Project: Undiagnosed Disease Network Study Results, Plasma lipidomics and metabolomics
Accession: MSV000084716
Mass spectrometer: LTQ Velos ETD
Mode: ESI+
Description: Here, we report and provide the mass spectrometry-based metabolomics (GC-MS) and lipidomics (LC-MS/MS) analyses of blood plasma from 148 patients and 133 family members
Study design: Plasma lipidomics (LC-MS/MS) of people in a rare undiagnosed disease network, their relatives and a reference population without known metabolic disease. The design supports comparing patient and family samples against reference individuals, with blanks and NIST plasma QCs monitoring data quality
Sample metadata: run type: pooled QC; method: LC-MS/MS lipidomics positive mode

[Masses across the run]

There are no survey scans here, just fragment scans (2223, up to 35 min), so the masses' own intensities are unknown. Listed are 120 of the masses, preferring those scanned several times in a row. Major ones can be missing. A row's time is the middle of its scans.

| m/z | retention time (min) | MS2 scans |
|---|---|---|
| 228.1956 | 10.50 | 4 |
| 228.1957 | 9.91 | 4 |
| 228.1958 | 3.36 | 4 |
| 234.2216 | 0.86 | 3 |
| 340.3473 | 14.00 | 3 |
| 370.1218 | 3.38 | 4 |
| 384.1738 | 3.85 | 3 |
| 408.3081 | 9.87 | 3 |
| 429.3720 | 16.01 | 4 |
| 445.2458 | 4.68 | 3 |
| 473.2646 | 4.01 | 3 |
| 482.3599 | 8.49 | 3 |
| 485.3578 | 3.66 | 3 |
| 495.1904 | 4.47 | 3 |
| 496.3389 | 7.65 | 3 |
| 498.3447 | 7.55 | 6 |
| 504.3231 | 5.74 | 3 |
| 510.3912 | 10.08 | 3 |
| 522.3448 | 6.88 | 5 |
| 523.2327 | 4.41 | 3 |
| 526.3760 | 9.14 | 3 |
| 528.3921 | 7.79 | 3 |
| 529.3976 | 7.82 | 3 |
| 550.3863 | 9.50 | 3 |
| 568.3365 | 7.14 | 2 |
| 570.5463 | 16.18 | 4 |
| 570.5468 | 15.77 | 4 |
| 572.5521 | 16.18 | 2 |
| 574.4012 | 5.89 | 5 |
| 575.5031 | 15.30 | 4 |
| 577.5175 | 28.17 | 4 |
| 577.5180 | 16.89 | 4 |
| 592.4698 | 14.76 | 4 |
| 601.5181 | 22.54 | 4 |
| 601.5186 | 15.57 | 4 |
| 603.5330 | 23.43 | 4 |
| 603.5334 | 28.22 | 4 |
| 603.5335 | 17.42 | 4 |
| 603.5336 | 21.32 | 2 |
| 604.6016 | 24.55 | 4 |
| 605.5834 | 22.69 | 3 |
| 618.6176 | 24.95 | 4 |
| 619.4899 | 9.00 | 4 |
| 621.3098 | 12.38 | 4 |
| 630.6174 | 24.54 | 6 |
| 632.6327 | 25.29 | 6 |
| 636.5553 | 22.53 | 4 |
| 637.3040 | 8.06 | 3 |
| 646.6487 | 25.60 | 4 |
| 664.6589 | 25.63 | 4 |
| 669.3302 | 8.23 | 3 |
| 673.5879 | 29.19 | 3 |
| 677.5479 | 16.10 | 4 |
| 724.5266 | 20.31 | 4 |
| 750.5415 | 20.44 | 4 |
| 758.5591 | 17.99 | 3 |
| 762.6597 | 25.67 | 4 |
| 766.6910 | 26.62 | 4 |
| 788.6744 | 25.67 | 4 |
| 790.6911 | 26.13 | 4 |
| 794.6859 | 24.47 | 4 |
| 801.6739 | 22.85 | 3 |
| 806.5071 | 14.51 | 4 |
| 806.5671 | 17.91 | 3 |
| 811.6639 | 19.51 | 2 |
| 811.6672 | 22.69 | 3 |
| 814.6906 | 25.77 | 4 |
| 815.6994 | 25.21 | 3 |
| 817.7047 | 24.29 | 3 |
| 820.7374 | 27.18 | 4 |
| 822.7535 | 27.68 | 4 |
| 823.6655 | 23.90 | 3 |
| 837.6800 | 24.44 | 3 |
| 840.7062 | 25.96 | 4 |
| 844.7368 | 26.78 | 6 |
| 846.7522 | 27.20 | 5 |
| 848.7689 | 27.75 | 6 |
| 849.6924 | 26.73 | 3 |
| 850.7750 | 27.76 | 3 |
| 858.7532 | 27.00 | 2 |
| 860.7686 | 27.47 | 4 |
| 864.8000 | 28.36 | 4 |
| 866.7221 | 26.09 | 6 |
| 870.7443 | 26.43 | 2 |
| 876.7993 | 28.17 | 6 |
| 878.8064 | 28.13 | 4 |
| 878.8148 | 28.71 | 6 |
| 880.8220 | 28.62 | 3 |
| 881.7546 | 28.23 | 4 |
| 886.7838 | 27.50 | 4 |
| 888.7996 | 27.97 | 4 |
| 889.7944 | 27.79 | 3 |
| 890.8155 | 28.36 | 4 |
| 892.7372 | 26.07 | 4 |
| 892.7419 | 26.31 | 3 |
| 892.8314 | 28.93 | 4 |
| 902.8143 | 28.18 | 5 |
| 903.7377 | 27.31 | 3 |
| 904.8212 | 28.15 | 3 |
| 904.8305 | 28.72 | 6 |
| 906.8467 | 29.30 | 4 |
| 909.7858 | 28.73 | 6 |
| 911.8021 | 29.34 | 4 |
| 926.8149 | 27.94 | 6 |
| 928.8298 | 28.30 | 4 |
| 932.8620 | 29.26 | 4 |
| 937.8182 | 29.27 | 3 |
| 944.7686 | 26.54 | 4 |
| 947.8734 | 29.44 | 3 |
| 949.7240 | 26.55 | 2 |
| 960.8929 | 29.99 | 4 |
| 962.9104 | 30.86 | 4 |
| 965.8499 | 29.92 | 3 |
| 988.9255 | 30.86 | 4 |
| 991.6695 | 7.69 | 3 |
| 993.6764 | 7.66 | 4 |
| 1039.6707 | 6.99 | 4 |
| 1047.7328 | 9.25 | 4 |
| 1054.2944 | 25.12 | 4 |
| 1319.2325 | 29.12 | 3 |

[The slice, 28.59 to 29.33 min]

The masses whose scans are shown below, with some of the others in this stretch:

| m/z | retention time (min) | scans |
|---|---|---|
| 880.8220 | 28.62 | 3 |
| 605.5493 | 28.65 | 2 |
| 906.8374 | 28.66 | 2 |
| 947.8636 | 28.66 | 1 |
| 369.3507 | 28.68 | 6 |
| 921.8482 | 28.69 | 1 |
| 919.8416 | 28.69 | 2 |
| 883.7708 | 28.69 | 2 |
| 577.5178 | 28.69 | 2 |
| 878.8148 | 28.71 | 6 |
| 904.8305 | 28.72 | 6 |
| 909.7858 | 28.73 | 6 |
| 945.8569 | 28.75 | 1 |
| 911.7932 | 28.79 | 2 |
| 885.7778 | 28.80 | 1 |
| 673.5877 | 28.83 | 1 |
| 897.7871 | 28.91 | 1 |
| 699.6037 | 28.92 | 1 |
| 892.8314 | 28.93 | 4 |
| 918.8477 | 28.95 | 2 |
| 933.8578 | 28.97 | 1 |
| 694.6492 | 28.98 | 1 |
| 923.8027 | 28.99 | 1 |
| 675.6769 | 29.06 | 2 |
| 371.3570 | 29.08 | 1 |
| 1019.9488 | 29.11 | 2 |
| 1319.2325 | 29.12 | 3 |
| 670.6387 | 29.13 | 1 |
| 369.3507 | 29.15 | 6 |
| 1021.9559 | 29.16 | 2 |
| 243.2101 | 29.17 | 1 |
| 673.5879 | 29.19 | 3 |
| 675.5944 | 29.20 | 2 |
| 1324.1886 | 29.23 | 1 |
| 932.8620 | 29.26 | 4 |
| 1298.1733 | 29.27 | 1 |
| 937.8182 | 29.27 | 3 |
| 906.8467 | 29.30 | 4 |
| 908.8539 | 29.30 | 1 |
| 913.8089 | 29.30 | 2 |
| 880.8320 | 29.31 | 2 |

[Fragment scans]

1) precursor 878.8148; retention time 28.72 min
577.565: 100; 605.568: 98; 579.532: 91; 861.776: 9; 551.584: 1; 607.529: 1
Ion formula probably C55H108NO6+. This scan alone may not settle the call.

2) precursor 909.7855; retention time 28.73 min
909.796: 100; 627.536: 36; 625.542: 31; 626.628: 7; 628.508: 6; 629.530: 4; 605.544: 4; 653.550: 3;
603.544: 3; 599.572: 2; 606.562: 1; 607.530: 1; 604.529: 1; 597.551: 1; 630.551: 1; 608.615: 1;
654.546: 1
Ion formula C57H106NaO6+; adduct and structure open. This scan alone may not settle the call.

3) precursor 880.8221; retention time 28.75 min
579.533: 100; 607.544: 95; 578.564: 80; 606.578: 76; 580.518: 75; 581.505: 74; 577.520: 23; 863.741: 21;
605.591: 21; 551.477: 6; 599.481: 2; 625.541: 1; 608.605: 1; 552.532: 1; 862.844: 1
Ion formula probably C55H108NO6+. The selected precursor is its M+2 isotope peak.

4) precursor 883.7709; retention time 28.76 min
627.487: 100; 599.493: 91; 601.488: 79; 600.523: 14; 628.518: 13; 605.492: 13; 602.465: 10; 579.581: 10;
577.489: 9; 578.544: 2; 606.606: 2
Ion formula C55H104NaO6+; adduct and structure open. This scan alone may not settle the call.

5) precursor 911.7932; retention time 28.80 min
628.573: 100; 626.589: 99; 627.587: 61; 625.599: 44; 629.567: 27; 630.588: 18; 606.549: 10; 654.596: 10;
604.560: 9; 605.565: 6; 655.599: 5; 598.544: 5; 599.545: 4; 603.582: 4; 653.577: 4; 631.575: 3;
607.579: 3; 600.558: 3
Ion formula C57H106NaO6+; adduct and structure open. The selected precursor is its M+2 isotope peak.

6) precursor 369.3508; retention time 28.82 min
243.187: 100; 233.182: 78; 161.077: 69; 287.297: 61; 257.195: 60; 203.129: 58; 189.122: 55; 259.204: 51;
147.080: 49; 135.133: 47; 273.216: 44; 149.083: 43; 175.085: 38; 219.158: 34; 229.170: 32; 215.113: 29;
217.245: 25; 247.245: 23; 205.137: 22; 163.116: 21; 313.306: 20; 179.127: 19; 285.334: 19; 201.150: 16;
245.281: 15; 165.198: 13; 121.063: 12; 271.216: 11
Ion formula C27H45+; adduct and structure open. This scan alone may not settle the call. Much of the strong signal is not assigned to this ion.

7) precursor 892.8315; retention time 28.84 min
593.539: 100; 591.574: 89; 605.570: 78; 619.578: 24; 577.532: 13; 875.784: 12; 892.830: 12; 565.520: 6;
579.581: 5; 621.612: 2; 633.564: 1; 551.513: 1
Ion formula probably C56H110NO6+.

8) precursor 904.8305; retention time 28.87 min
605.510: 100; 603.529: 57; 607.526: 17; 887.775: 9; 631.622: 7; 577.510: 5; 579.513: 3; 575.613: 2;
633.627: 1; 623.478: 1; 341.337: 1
Ion formula C57H110NO6+; adduct and structure open. This scan alone may not settle the call.

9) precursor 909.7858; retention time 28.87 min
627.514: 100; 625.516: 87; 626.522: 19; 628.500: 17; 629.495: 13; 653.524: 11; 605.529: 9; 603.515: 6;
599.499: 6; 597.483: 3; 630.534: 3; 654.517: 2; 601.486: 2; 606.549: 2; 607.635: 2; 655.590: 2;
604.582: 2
Ion formula C57H106NaO6+; adduct and structure open. This scan alone may not settle the call.

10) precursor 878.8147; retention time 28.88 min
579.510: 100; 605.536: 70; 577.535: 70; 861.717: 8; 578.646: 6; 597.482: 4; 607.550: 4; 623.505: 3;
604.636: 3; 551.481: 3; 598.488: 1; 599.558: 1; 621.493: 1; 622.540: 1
Ion formula C55H108NO6+; adduct and structure open. This scan alone may not settle the call.

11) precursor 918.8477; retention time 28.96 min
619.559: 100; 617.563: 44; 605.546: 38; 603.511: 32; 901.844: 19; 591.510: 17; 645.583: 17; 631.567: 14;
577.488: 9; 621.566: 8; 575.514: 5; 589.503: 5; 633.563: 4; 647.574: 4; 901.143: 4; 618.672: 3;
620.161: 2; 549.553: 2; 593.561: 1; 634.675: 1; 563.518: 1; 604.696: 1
Ion formula C58H112NO6+; adduct and structure open.

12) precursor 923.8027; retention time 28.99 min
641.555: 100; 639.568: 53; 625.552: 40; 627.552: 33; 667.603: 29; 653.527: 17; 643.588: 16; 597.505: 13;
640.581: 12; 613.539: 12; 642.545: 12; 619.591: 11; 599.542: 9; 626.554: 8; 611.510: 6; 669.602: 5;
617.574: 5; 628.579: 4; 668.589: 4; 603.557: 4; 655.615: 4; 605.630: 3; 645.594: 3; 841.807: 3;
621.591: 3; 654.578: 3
Ion formula C58H108NaO6+; adduct and structure open. Likely class: Glycerolipids. This ion alone may not settle the call.
Peak assignments: 597.505: C34H70NaO6+ | 613.539: C37H73O6+ | 625.552: C40H74NaO3+ | 639.568: C41H76NaO3+ | 640.581: C43H76O3+• | 643.588: C39H79O6+ | 667.603: C45H79O3+ | 669.602: C41H81O6+

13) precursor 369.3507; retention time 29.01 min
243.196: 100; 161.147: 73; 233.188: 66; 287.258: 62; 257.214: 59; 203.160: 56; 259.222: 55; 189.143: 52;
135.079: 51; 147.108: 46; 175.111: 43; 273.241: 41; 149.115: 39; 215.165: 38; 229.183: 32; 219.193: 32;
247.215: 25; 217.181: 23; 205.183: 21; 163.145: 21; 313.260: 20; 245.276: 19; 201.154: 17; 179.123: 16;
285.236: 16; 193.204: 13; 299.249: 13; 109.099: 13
Ion formula C27H45+; adduct and structure open. This scan alone may not settle the call. Much of the strong signal is not assigned to this ion.

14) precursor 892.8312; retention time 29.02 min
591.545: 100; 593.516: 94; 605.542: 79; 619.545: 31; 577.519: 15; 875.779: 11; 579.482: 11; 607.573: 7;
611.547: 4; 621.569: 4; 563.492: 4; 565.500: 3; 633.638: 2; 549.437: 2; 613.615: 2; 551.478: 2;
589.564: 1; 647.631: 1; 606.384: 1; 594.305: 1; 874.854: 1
Ion formula C56H110NO6+; adduct and structure open. This scan alone may not settle the call.

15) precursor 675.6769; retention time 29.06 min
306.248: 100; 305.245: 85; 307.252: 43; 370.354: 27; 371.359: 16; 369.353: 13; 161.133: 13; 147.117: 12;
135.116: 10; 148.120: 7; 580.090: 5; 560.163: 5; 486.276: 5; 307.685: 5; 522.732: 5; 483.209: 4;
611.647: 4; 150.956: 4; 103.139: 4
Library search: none. No formula scored well. Small ions: 161.133 C12H17+, 147.117 C11H15+.

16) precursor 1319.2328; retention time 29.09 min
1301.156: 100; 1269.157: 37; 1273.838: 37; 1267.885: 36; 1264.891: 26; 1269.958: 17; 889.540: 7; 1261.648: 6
Ion formula probably C90H160NO4+. This ion alone may not settle the call. Much of the strong signal is not assigned to this ion.

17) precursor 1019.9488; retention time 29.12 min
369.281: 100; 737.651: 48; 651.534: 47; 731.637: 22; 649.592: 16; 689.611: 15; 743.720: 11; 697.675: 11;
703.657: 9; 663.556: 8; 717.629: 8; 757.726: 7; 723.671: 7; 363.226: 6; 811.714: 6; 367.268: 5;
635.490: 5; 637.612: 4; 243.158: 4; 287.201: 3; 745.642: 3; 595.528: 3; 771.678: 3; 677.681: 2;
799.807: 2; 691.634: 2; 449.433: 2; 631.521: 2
Ion formula probably C72H123O2+. This scan alone may not settle the call. Much of the strong signal is not assigned to this ion.

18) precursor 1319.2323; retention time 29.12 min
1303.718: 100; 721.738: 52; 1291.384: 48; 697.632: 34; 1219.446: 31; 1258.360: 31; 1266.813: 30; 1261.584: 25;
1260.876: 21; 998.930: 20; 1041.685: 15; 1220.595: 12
Ion formula probably C90H160NO4+. This ion alone may not settle the call. Much of the strong signal is not assigned to this ion.

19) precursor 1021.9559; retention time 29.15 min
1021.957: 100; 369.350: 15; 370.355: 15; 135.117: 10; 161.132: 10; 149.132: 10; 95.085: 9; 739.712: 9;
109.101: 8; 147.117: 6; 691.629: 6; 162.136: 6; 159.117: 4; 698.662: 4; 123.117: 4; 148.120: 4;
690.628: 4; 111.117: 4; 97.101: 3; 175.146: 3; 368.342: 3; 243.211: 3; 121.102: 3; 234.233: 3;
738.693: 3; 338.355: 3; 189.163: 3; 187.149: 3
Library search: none. No formula scored well. Small ions: 161.132 C12H17+, 159.117 C12H15+, 149.132 C11H17+, 147.117 C11H15+, 135.117 C10H15+, 123.117 C9H15+, 121.102 C9H13+, 111.117 C8H15+, 109.101 C8H13+, 97.101 C7H13+, 95.085 C7H11+.

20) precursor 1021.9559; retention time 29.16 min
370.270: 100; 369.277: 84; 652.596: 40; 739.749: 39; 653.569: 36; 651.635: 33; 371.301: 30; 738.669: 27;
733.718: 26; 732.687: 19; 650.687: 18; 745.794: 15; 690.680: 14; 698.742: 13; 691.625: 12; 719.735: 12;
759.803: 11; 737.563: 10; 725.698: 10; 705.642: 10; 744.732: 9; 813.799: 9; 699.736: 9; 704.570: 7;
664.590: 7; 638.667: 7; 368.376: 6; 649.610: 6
Ion formula probably C72H123O2+. The selected precursor is its M+2 isotope peak.

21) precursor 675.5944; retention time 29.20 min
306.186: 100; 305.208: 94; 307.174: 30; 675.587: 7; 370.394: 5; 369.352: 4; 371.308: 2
Ion formula probably C45H78NaO2+. The selected precursor is its M+2 isotope peak.

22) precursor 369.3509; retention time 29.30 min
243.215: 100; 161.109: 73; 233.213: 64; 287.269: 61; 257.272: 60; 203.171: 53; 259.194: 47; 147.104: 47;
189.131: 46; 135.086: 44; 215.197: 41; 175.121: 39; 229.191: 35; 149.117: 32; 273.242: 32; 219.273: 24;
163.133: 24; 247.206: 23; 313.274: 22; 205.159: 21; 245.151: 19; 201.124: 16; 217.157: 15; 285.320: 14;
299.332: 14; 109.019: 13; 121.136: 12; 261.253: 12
Ion formula probably C27H45+. This scan alone may not settle the call. Much of the strong signal is not assigned to this ion.

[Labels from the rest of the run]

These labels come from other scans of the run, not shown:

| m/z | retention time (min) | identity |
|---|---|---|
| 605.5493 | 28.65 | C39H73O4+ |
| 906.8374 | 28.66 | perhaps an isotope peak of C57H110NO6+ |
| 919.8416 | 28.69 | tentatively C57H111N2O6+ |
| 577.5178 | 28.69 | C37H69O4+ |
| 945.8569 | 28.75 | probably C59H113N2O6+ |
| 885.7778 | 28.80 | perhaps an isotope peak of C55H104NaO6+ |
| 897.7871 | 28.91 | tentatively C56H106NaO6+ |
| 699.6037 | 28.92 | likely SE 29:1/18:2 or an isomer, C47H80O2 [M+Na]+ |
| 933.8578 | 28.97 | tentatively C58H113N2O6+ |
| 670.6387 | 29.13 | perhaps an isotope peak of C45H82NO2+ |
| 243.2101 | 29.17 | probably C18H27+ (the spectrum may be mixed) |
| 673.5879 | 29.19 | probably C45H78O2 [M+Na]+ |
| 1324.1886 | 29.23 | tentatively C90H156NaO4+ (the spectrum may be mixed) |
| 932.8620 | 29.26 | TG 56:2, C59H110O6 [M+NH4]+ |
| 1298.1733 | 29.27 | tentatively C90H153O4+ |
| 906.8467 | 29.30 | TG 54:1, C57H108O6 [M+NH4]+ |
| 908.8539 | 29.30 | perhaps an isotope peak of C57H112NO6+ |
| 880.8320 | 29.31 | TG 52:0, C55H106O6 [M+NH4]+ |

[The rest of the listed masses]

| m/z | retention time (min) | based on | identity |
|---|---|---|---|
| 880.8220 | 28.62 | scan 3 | perhaps an isotope peak of C55H108NO6+ |
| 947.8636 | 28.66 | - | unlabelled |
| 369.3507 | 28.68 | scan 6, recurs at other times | probably C27H45+ (the spectrum may be mixed) (perhaps background, or a peak's tail) |
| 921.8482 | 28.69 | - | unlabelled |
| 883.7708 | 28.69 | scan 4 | probably C55H104NaO6+ |
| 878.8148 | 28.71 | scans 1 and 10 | tentatively C55H108NO6+ |
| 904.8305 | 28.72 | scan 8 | probably C57H110NO6+ |
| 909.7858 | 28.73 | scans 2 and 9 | probably C57H106NaO6+ |
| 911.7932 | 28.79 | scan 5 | perhaps an isotope peak of C57H106NaO6+ |
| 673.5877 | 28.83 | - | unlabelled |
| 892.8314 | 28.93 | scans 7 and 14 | tentatively C56H110NO6+ |
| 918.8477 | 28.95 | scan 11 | probably C58H112NO6+ |
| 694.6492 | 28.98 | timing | probably [M+NH4]+ of the molecule that gives 699.6037 (likely SE 29:1/18:2 or an isomer) |
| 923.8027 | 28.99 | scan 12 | probably C58H108NaO6+ |
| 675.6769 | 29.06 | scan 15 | unlabelled |
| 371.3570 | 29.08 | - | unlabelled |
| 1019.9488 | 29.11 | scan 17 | tentatively C72H123O2+ (the spectrum may be mixed) |
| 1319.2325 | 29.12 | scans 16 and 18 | tentatively C90H160NO4+ (the spectrum may be mixed) |
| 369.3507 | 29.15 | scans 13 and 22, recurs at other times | probably C27H45+ (the spectrum may be mixed) (perhaps background, or a peak's tail) |
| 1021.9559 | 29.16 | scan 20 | perhaps an isotope peak of C72H123O2+ |
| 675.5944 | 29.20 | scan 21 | perhaps an isotope peak of C45H78NaO2+ |
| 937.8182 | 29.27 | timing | probably [M+Na]+ of the molecule that gives 932.8620 (TG 56:2) |
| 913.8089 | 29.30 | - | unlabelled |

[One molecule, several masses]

- At 28.92 min, 2 masses probably come from one molecule, likely SE 29:1/18:2 or an isomer (C47H80O2): 699.6037 [M+Na]+ and 694.6492 [M+NH4]+.
- At 29.26 min, 2 masses probably come from one molecule, TG 56:2 (C59H110O6): 932.8620 [M+NH4]+ and 937.8182 [M+Na]+.